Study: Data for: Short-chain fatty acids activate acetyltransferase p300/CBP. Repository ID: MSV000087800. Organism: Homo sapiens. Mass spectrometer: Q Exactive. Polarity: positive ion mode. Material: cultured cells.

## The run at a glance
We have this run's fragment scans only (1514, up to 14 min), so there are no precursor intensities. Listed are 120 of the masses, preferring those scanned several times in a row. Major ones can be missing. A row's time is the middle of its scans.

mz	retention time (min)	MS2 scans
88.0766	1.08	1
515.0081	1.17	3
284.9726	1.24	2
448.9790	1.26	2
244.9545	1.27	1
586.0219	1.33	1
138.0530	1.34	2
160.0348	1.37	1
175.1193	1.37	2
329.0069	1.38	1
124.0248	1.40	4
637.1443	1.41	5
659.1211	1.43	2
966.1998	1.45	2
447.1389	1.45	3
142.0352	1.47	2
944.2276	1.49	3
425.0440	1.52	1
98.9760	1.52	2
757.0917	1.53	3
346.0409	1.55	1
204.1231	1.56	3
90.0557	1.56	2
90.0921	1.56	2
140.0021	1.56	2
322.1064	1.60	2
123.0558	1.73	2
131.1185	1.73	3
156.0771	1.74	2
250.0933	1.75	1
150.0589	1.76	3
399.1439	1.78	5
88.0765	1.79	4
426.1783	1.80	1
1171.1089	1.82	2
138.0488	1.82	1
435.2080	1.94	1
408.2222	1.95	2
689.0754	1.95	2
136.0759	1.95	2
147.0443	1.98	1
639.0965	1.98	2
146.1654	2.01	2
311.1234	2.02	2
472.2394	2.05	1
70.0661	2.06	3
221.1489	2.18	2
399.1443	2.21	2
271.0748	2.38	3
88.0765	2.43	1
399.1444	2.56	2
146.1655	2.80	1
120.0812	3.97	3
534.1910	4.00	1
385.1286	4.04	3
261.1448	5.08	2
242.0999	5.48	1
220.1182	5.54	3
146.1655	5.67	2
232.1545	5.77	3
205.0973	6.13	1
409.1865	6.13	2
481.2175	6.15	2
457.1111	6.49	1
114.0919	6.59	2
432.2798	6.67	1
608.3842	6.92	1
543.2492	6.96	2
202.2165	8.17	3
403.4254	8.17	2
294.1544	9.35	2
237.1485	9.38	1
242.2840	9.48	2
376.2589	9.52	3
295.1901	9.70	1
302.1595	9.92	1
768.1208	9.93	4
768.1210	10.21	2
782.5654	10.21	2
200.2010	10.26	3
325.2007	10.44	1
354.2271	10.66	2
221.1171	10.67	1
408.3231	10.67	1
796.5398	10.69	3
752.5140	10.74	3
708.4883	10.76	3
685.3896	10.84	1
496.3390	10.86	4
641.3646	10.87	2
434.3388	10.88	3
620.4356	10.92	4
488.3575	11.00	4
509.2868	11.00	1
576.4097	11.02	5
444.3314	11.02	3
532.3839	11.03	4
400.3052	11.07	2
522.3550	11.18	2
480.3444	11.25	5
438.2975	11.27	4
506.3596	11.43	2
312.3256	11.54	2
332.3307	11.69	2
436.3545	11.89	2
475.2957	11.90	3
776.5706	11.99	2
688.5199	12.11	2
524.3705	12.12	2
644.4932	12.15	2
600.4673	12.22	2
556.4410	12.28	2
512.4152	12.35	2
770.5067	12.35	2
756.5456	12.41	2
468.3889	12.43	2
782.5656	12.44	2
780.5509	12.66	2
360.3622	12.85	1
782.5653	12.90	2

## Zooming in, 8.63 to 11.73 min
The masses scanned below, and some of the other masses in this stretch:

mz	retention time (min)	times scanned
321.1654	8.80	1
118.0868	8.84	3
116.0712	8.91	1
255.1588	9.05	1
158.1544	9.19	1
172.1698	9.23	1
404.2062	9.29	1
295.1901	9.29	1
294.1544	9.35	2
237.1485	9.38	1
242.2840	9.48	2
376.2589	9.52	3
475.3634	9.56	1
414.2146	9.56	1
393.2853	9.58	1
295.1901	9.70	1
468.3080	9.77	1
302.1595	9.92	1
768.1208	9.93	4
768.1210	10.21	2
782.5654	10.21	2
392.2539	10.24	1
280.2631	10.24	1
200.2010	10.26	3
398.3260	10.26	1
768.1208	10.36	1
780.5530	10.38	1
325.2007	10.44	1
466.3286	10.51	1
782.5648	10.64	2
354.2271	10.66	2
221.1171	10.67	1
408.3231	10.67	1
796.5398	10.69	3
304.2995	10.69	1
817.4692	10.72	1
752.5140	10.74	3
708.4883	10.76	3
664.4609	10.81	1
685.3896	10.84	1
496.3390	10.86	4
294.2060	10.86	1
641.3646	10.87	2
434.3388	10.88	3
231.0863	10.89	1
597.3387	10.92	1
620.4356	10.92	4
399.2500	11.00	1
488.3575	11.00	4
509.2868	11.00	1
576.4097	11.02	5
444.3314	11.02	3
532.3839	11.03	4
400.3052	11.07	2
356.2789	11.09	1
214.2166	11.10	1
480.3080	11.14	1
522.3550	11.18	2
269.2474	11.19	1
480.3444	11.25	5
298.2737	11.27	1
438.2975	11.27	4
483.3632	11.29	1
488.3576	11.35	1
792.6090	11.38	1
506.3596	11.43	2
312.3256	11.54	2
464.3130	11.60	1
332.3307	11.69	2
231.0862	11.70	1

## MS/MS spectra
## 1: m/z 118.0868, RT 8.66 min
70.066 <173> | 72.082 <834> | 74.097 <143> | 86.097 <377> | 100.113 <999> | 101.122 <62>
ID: Composition C5H12NO2+; not identified further.

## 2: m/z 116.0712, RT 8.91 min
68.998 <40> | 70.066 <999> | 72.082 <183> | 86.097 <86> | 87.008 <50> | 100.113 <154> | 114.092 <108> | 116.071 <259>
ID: [M+H]+ of C5H9NO2; a weak lead is Proline, O=C(O)C1CCCN1 or something close to it. Estimated probability 0.69.
Possible structures for C5H9NO2 [M+H]+ (probability): Proline, O=C(O)C1CCCN1, p=0.48; none of these, p=0.52
Peak formulas, by exact mass: 70.066 = C4H8N+ (loss of CH2O2); 72.082 = C4H10N+ (loss of CO2)

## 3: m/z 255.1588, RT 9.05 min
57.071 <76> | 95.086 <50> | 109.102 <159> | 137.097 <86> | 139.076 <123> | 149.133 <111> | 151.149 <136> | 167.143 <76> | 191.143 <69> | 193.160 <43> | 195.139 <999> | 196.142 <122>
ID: C14H23O4+; most likely C14H22O4 as [M+H]+. No structure assigned. Estimated probability 0.91.
Peak formulas, by exact mass: 57.071 = C4H9+; 95.086 = C7H11+; 109.102 = C8H13+; 137.097 = C9H13O+; 139.076 = C8H11O2+; 149.133 = C11H17+; 151.149 = C11H19+; 167.143 = C11H19O+ (loss of C3H4O3); 191.143 = C13H19O+ (loss of CH2O2 + H2O); 193.160 = C13H21O+ (loss of CH2O3); 195.139 = C12H19O2+ (loss of C2H4O2)

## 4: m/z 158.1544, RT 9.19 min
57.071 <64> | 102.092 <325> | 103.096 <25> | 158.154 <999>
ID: C9H20NO+; most likely C9H19NO as [M+H]+. No structure assigned. Estimated probability 0.98.
Peak formulas, by exact mass: 57.071 = C4H9+; 102.092 = C5H12NO+ (loss of C4H8); 158.154 = precursor

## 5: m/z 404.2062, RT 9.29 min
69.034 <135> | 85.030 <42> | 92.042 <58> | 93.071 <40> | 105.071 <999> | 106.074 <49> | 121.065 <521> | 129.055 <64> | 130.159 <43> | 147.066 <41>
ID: C22H30NO6+; most likely C22H26O6 as [M+NH4]+. No structure assigned. Estimated probability 0.96.
Possible structures for C22H26O6 [M+NH4]+ (probability): Cc1ccc(C2OC3COC(c4ccc(C)cc4)OC3C(C(O)CO)O2)cc1, p=0.47; Cc1ccc(C2OCC(C(O)C(O)C3COC(c4ccc(C)cc4)O3)O2)cc1, p=0.09; Cc1ccccc1C1OC2COC(c3ccccc3C)OC2C(C(O)CO)O1, p=0.04; Cc1ccc(C2OCC(C3OC(c4ccc(C)cc4)OC3C(O)CO)O2)cc1, p=0.03; none of these, p=0.37
Peak formulas, by exact mass: 69.034 = C4H5O+; 85.030 = C4H5O2+; 93.071 = C7H9+; 105.071 = C8H9+; 121.065 = C8H9O+; 129.055 = C6H9O3+; 147.066 = C6H11O4+

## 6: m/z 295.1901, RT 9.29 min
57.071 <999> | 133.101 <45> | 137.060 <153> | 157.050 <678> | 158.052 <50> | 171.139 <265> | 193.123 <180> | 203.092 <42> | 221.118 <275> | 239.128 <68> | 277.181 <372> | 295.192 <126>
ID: C17H27O4+; most likely C17H26O4 as [M+H]+. No structure assigned. Estimated probability 0.94.
Peak formulas, by exact mass: 57.071 = C4H9+; 133.101 = C10H13+; 137.060 = C8H9O2+; 157.050 = C7H9O4+; 171.139 = C10H19O2+; 193.123 = C12H17O2+; 221.118 = C13H17O3+ (loss of C4H10O); 239.128 = C13H19O4+ (loss of C4H8); 277.181 = C17H25O3+ (loss of H2O); 295.192 = precursor

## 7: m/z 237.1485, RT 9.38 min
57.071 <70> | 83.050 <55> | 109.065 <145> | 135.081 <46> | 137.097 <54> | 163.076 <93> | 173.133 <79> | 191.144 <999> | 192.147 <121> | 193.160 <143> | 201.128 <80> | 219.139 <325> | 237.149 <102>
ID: C14H21O3+; most likely C14H20O3 as [M+H]+. No structure assigned. Estimated probability 0.97.
Peak formulas, by exact mass: 57.071 = C4H9+; 83.050 = C5H7O+; 109.065 = C7H9O+; 135.081 = C9H11O+; 137.097 = C9H13O+; 163.076 = C10H11O2+ (loss of C4H10O); 173.133 = C13H17+ (loss of CH2O2 + H2O); 191.144 = C13H19O+ (loss of CH2O2); 193.160 = C13H21O+ (loss of CO2); 201.128 = C14H17O+ (loss of 2 H2O); 219.139 = C14H19O2+ (loss of H2O); 237.149 = precursor

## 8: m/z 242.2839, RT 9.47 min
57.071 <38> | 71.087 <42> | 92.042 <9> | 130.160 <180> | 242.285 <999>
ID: Composition C16H36N+; not identified further. Estimated probability 1.00.
Peak formulas, by exact mass: 57.071 = C4H9+; 71.087 = C5H11+; 130.160 = C8H20N+; 242.285 = precursor

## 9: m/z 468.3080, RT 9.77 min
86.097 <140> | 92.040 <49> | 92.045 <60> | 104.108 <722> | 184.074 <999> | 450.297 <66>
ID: Lipid: LPC 14:0 (C22H46NO7P, [M+H]+).
Peak formulas, by exact mass: 86.097 = C5H12N+; 104.108 = C5H14NO+; 184.074 = C5H15NO4P+

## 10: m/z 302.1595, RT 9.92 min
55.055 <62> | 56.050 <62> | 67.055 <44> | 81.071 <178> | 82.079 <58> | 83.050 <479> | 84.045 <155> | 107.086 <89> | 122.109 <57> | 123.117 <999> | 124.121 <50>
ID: Composition C14H24NO6+; not identified further. Estimated probability 0.96.
Peak formulas, by exact mass: 55.055 = C4H7+; 56.050 = C3H6N+; 67.055 = C5H7+; 81.071 = C6H9+; 83.050 = C5H7O+; 84.045 = C4H6NO+; 107.086 = C8H11+; 123.117 = C9H15+

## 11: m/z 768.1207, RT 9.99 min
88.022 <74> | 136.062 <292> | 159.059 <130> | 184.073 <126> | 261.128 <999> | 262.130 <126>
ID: [M+H]+ of C21H36N7O16P3S. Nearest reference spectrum Coenzyme a, CC(C)(COP(=O)(O)OP(=O)(O)OCC1OC(n2cnc3c(N)ncnc32)C(O)C1OP(=O)(O)O)C(O)C(=O)NCCC(=O)NCCS; the fit is partial, so an isomer is as likely.
Peak formulas, by exact mass: 88.022 = C3H6NS+; 136.062 = C5H6N5+; 159.059 = C6H11N2OS+

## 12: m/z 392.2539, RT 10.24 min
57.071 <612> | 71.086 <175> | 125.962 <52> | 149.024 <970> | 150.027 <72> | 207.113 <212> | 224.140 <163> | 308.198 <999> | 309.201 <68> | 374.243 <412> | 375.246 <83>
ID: C21H34N3O4+; most likely C21H33N3O4 as [M+H]+. No structure assigned. Estimated probability 0.87.
Possible structures for C21H33N3O4 [M+H]+ (probability): CC(C)(C)C(=O)Nc1cc(NC(=O)C(C)(C)C)c(O)c(NC(=O)C(C)(C)C)c1 (in silico), p=0.19; none of these, p=0.81
Peak formulas, by exact mass: 57.071 = C4H9+; 71.086 = C5H11+; 149.024 = C8H5O3+; 207.113 = C11H15N2O2+; 224.140 = C11H18N3O2+; 308.198 = C16H26N3O3+ (loss of C5H8O)

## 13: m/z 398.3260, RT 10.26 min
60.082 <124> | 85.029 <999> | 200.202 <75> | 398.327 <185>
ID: Composition C23H44NO4+; not identified further. Estimated probability 0.98.
Peak formulas, by exact mass: 60.082 = C3H10N+; 85.029 = C4H5O2+; 200.202 = C12H26NO+; 398.327 = precursor

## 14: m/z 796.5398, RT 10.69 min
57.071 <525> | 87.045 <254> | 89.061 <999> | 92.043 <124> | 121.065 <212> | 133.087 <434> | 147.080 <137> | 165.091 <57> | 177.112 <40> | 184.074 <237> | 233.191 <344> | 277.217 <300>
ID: C40H78NO14+; most likely C40H74O14 as [M+NH4]+. No structure assigned. Estimated probability 0.90.
Possible structures for C40H74O14 [M+NH4]+ (probability): Triton X-100.13, CC(C)(C)CC(C)(C)c1ccc(OCCOCCOCCOCCOCCOCCOCCOCCOCCOCCOCCOCCOCCO)cc1, p=0.49; CCCCCCCCc1ccc(OCCOCCOCCOCCOCCOCCOCCOCCOCCOCCOCCOCCOCCO)cc1, p=0.20; none of these, p=0.31
Peak formulas, by exact mass: 57.071 = C4H9+; 87.045 = C4H7O2+; 89.061 = C4H9O2+; 121.065 = C8H9O+; 133.087 = C6H13O3+; 147.080 = C10H11O+; 165.091 = C10H13O2+; 177.112 = C8H17O4+; 233.191 = C16H25O+; 277.217 = C18H29O2+

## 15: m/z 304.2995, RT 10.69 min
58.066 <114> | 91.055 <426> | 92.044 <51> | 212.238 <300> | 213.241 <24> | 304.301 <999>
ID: Benzododecinium, CCCCCCCCCCCC[N+](C)(C)Cc1ccccc1 or a close isomer (C21H38N, [M]+). Estimated probability 0.95. Likely class: Benzene and substituted derivatives.
Peak formulas, by exact mass: 58.066 = C3H8N+; 91.055 = C7H7+; 212.238 = C14H30N+ (loss of C7H8); 304.301 = precursor

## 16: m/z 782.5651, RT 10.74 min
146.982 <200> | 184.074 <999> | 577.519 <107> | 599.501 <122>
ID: Composition C42H82NNaO8P+; not identified further. Estimated probability 0.97. Likely class: Glycerophospholipids.
Peak formulas, by exact mass: 146.982 = C2H5NaO4P+

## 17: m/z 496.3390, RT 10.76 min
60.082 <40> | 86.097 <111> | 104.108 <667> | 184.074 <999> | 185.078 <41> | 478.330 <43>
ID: Fragments are those of a lysophosphatidylcholine. Mass fits LPC 16:0, C24H50NO7P, as [M+H]+.
Peak formulas, by exact mass: 60.082 = C3H10N+; 86.097 = C5H12N+; 104.108 = C5H14NO+; 184.074 = C5H15NO4P+; 478.330 = C24H49NO6P+ (loss of H2O)

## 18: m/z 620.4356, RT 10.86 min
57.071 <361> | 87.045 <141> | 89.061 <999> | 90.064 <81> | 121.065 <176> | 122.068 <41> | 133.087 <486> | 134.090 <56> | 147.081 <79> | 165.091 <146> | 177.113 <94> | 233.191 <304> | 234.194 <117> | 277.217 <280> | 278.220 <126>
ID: Level 3: related to the [M+NH4]+ ion of Nonoxynol-9, CCCCCCCCCc1ccc(OCCOCCOCCOCCOCCOCCOCCOCCOCCO)cc1, with -CH2 (-14.0157 Da). That gives C32H58O10 ([M+NH4]+). The formula is firmer than the structure.
Peak formulas, by exact mass: 57.071 = C4H9+; 87.045 = C4H7O2+; 89.061 = C4H9O2+; 121.065 = C8H9O+; 133.087 = C6H13O3+; 147.081 = C10H11O+; 165.091 = C10H13O2+; 177.113 = C8H17O4+; 233.191 = C16H25O+; 277.217 = C18H29O2+

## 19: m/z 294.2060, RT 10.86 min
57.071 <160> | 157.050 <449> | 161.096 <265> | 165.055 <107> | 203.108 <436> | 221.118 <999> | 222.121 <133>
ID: Composition C17H28NO3+; not identified further. Estimated probability 1.00.
Peak formulas, by exact mass: 57.071 = C4H9+; 161.096 = C11H13O+; 165.055 = C9H9O3+; 221.118 = C13H17O3+ (loss of C4H11N)

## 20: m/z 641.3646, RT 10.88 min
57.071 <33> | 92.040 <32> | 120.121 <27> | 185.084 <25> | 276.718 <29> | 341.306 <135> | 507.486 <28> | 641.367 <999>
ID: Comes out with scan 18, and together they fit one molecule, C32H58O10, as [M+NH4]+ there and [M+K]+ here. The ion is then C32H58KO10+.
Peak formulas, by exact mass: 57.071 = C4H9+; 341.306 = C21H41O3+; 641.367 = precursor

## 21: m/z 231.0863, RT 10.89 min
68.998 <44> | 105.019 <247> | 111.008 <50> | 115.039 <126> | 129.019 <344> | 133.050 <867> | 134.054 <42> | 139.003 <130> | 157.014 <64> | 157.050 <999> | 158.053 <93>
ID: C10H15O6+; most likely C10H14O6 as [M+H]+. No structure assigned. Estimated probability 0.77.
Possible structures (probability): 5-ethoxy-3-ethoxycarbonyl-3-hydroxy-5-oxopentanoic acid, CCOC(=O)CC(O)(CC(=O)O)C(=O)OCC as [M+H-H2O]+, p=0.07; CCOC(=O)CC(=O)CC(=O)C(=O)OCC as [M+H]+ (in silico), p=0.06; CCOC(=O)CC(O)(CC(=O)OCC)C(=O)O as [M+H-H2O]+, p=0.05; none of these, p=0.82
Peak formulas, by exact mass: 68.998 = C3HO2+; 105.019 = C3H5O4+; 111.008 = C5H3O3+; 115.039 = C5H7O3+; 129.019 = C5H5O4+; 133.050 = C5H9O4+ (loss of C5H6O2); 157.014 = C6H5O5+ (loss of C4H10O); 157.050 = C7H9O4+ (loss of C3H6O2)

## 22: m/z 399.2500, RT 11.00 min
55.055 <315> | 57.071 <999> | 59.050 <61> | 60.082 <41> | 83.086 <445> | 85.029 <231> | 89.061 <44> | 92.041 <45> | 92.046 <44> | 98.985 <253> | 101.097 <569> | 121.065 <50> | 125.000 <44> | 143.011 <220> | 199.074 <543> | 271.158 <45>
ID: [M+H]+ of Tri(butoxyethyl)phosphate (C18H39O7P); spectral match. CCCCOCCOP(=O)(OCCOCCCC)OCCOCCCC.
Peak formulas, by exact mass: 55.055 = C4H7+; 57.071 = C4H9+; 59.050 = C3H7O+; 83.086 = C6H11+; 89.061 = C4H9O2+; 98.985 = H4O4P+; 101.097 = C6H13O+; 125.000 = C2H6O4P+; 143.011 = C2H8O5P+; 199.074 = C6H16O5P+

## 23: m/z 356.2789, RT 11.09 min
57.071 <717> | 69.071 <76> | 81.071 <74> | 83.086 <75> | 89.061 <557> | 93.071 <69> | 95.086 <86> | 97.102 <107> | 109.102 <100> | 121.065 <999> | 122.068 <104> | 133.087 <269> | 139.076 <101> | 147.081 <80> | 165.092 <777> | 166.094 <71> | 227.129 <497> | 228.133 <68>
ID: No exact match. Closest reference: MG 18:3 ([M+NH4]+ 370.2952), shifted by -14.0157 (-CH2). Formula C20H34O4, [M+NH4]+. Most simply one CH2 fewer (demethylated form or lower homolog), position undetermined. The scaffold is a hypothesis.
Peak formulas, by exact mass: 57.071 = C4H9+; 93.071 = C7H9+; 121.065 = C8H9O+; 139.076 = C8H11O2+; 147.081 = C10H11O+; 165.092 = C10H13O2+; 227.129 = C12H19O4+

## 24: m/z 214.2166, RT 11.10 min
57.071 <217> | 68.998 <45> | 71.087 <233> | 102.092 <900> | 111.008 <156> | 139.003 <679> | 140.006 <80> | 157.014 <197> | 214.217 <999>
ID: C13H28NO+; most likely C13H27NO as [M+H]+. No structure assigned. Estimated probability 0.96.
Possible structures for C13H27NO [M+H]+ (probability): N-octylpentanamide, CCCCCCCCNC(=O)CCCC, p=0.10; 3-methyl-N-octylbutanamide, CCCCCCCCNC(=O)CC(C)C, p=0.04; none of these, p=0.86
Peak formulas, by exact mass: 57.071 = C4H9+; 71.087 = C5H11+; 102.092 = C5H12NO+; 214.217 = precursor

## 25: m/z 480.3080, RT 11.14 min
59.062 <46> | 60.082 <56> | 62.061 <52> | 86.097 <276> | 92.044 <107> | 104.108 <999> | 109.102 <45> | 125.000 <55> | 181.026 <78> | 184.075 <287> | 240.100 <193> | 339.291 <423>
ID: Composition C23H47NO7P+; not identified further. Estimated probability 1.00. Likely class: Glycerophospholipids.
Peak formulas, by exact mass: 60.082 = C3H10N+; 62.061 = C2H8NO+; 86.097 = C5H12N+; 104.108 = C5H14NO+; 109.102 = C8H13+; 125.000 = C2H6O4P+; 181.026 = C5H10O5P+; 184.075 = C5H15NO4P+; 240.100 = C8H19NO5P+; 339.291 = C21H39O3+

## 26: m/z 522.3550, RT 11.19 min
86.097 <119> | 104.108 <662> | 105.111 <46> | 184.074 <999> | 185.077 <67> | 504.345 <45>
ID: Lipid: LPC 18:1 (C26H52NO7P, [M+H]+).
Peak formulas, by exact mass: 86.097 = C5H12N+; 104.108 = C5H14NO+; 184.074 = C5H15NO4P+; 504.345 = C26H51NO6P+ (loss of H2O)

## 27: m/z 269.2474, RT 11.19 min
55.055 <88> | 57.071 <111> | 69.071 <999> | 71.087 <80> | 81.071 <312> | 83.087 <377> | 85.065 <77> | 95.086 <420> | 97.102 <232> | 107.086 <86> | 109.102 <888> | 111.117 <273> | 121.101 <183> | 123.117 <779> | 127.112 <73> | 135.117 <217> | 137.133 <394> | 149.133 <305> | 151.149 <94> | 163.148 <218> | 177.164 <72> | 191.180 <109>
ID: C17H33O2+; most likely C17H32O2 as [M+H]+. No structure assigned. Estimated probability 0.86.
Possible structures for C17H32O2 [M+H]+ (probability): CC(O)CC1C(C)(O)CCC2C(C)(C)CCCC21C, p=0.16; none of these, p=0.84
Peak formulas, by exact mass: 55.055 = C4H7+; 57.071 = C4H9+; 69.071 = C5H9+; 71.087 = C5H11+; 81.071 = C6H9+; 83.087 = C6H11+; 85.065 = C5H9O+; 95.086 = C7H11+; 97.102 = C7H13+; 107.086 = C8H11+; 109.102 = C8H13+; 111.117 = C8H15+; 121.101 = C9H13+; 123.117 = C9H15+; 127.112 = C8H15O+; 135.117 = C10H15+; 137.133 = C10H17+; 151.149 = C11H19+; 191.180 = C14H23+

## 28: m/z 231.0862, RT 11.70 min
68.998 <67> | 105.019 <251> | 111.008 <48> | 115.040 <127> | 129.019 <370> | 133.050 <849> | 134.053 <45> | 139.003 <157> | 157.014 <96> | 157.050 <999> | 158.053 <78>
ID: C10H15O6+; most likely C10H14O6 as [M+H]+. No structure assigned. Estimated probability 0.77.
Possible structures (probability): 5-ethoxy-3-ethoxycarbonyl-3-hydroxy-5-oxopentanoic acid, CCOC(=O)CC(O)(CC(=O)O)C(=O)OCC as [M+H-H2O]+, p=0.07; CCOC(=O)CC(=O)CC(=O)C(=O)OCC as [M+H]+ (in silico), p=0.06; CCOC(=O)CC(O)(CC(=O)OCC)C(=O)O as [M+H-H2O]+, p=0.05; none of these, p=0.82
Peak formulas, by exact mass: 68.998 = C3HO2+; 105.019 = C3H5O4+; 111.008 = C5H3O3+; 115.040 = C5H7O3+; 129.019 = C5H5O4+; 133.050 = C5H9O4+ (loss of C5H6O2); 157.014 = C6H5O5+ (loss of C4H10O); 157.050 = C7H9O4+ (loss of C3H6O2)

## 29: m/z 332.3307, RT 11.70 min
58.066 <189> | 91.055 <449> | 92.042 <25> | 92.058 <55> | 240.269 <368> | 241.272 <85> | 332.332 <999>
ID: Benzyl-dimethyl-tetradecylammonium, CCCCCCCCCCCCCC[N+](C)(C)Cc1ccccc1 or a close isomer (C23H42N, [M]+). Estimated probability 0.97. Likely class: Benzene and substituted derivatives.
Peak formulas, by exact mass: 58.066 = C3H8N+; 91.055 = C7H7+; 240.269 = C16H34N+ (loss of C7H8); 332.332 = precursor

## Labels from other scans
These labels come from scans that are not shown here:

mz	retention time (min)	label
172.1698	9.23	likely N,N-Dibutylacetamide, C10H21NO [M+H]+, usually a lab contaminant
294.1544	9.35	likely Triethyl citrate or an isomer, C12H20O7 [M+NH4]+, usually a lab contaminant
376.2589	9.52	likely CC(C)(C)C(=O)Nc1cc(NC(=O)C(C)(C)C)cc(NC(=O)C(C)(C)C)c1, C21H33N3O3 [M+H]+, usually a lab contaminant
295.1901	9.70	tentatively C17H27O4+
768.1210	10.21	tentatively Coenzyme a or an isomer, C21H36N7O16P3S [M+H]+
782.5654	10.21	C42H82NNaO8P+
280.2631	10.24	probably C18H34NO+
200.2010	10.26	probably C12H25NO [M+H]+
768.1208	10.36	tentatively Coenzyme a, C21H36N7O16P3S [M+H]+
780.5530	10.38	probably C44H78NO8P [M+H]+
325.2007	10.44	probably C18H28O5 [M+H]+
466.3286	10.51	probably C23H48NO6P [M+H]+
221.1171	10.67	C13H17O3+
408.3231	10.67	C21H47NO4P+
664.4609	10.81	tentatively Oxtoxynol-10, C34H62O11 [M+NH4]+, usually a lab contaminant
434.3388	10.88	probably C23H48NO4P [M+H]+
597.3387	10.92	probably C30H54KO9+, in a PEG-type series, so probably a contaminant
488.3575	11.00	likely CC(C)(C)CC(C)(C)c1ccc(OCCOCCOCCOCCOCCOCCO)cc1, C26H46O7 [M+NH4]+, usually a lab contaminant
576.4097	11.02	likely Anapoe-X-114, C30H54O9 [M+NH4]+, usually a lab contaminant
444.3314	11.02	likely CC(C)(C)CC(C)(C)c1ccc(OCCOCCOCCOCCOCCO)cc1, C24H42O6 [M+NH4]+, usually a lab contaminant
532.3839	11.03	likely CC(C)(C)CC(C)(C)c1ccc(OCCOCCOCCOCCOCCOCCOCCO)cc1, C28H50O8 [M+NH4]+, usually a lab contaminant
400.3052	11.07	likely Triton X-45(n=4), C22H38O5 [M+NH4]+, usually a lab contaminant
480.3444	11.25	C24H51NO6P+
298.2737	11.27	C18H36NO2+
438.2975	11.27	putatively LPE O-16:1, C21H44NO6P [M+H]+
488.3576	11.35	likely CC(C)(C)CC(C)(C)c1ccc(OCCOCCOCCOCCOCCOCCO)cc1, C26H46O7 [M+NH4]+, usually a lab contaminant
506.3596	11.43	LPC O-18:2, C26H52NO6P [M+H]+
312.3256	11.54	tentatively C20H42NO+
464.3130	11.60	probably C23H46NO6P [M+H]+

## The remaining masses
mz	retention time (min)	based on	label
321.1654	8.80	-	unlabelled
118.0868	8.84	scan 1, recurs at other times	probably C5H12NO2+ (perhaps background, or a peak's tail)
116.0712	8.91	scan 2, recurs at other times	tentatively Proline or an isomer, C5H9NO2 [M+H]+ (perhaps background, or a peak's tail)
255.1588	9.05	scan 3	probably C14H22O4 [M+H]+
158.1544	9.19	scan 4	probably C9H19NO [M+H]+
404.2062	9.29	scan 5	probably C22H26O6 [M+NH4]+
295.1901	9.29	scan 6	probably C17H26O4 [M+H]+
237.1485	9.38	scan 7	probably C14H20O3 [M+H]+
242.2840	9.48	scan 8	C16H36N+
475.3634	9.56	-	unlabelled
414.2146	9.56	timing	probably [M+K]+ of the molecule that gives 376.2589 (C21H33N3O3), usually a lab contaminant
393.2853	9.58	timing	probably [M+NH4]+ of the molecule that gives 376.2589 (C21H33N3O3), usually a lab contaminant
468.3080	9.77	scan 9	LPC 14:0, C22H46NO7P [M+H]+
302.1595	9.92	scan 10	C14H24NO6+
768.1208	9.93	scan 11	tentatively Coenzyme a or an isomer, C21H36N7O16P3S [M+H]+
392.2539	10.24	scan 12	probably C21H33N3O4 [M+H]+
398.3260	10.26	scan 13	C23H44NO4+
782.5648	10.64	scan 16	C42H82NNaO8P+
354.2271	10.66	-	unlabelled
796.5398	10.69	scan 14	probably C40H74O14 [M+NH4]+, in a PEG-type series, so probably a contaminant
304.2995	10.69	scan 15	Benzododecinium or an isomer, C21H38N [M]+, usually a lab contaminant
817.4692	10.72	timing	probably [M+K]+ of the molecule that gives 796.5398 (C40H74O14), in a PEG-type series, so probably a contaminant
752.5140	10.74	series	likely an ethoxylated polymer, one of a series 44.026 Da apart in neutral mass
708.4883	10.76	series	likely an ethoxylated polymer, one of a series 44.026 Da apart in neutral mass
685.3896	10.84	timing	probably [M+K]+ of the molecule that gives 664.4609 (tentatively Oxtoxynol-10), usually a lab contaminant
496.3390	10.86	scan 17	LPC 16:0, C24H50NO7P [M+H]+
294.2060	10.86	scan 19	C17H28NO3+
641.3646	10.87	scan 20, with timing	probably [M+K]+ of the molecule that gives 620.4356 (C32H58O10), in a PEG-type series, so probably a contaminant
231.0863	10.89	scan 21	probably C10H14O6 [M+H]+
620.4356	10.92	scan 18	probably C32H58O10 [M+NH4]+, in a PEG-type series, so probably a contaminant
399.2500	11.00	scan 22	putatively Tri(butoxyethyl)phosphate, C18H39O7P [M+H]+, usually a lab contaminant
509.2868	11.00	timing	probably [M+K]+ of the molecule that gives 488.3575 (C26H46O7), usually a lab contaminant
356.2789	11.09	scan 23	probably C20H34O4 [M+NH4]+, in a PEG-type series, so probably a contaminant
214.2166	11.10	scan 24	probably C13H27NO [M+H]+
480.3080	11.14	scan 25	C23H47NO7P+
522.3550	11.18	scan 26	LPC 18:1, C26H52NO7P [M+H]+
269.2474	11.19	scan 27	probably C17H32O2 [M+H]+
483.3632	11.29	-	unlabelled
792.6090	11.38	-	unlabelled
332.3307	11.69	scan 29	Benzyl-dimethyl-tetradecylammonium or an isomer, C23H42N [M]+, usually a lab contaminant
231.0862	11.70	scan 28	probably C10H14O6 [M+H]+

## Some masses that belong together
- At 9.52 min, 3 masses probably come from one molecule, likely CC(C)(C)C(=O)Nc1cc(NC(=O)C(C)(C)C)cc(NC(=O)C(C)(C)C)c1 (C21H33N3O3), usually a lab contaminant: 376.2589 [M+H]+, 393.2853 [M+NH4]+ and 414.2146 [M+K]+.
- At 10.69 min, 2 masses probably come from one molecule, C40H74O14, in a PEG-type series, so probably a contaminant: 796.5398 [M+NH4]+ and 817.4692 [M+K]+.
- At 10.81 min, 2 masses probably come from one molecule, tentatively Oxtoxynol-10 (C34H62O11), usually a lab contaminant: 664.4609 [M+NH4]+ and 685.3896 [M+K]+.
- At 10.92 min, 2 masses probably come from one molecule, C32H58O10, in a PEG-type series, so probably a contaminant: 620.4356 [M+NH4]+ and 641.3646 [M+K]+.
- At 11.00 min, 2 masses probably come from one molecule, likely CC(C)(C)CC(C)(C)c1ccc(OCCOCCOCCOCCOCCOCCO)cc1 (C26H46O7), usually a lab contaminant: 488.3575 [M+NH4]+ and 509.2868 [M+K]+.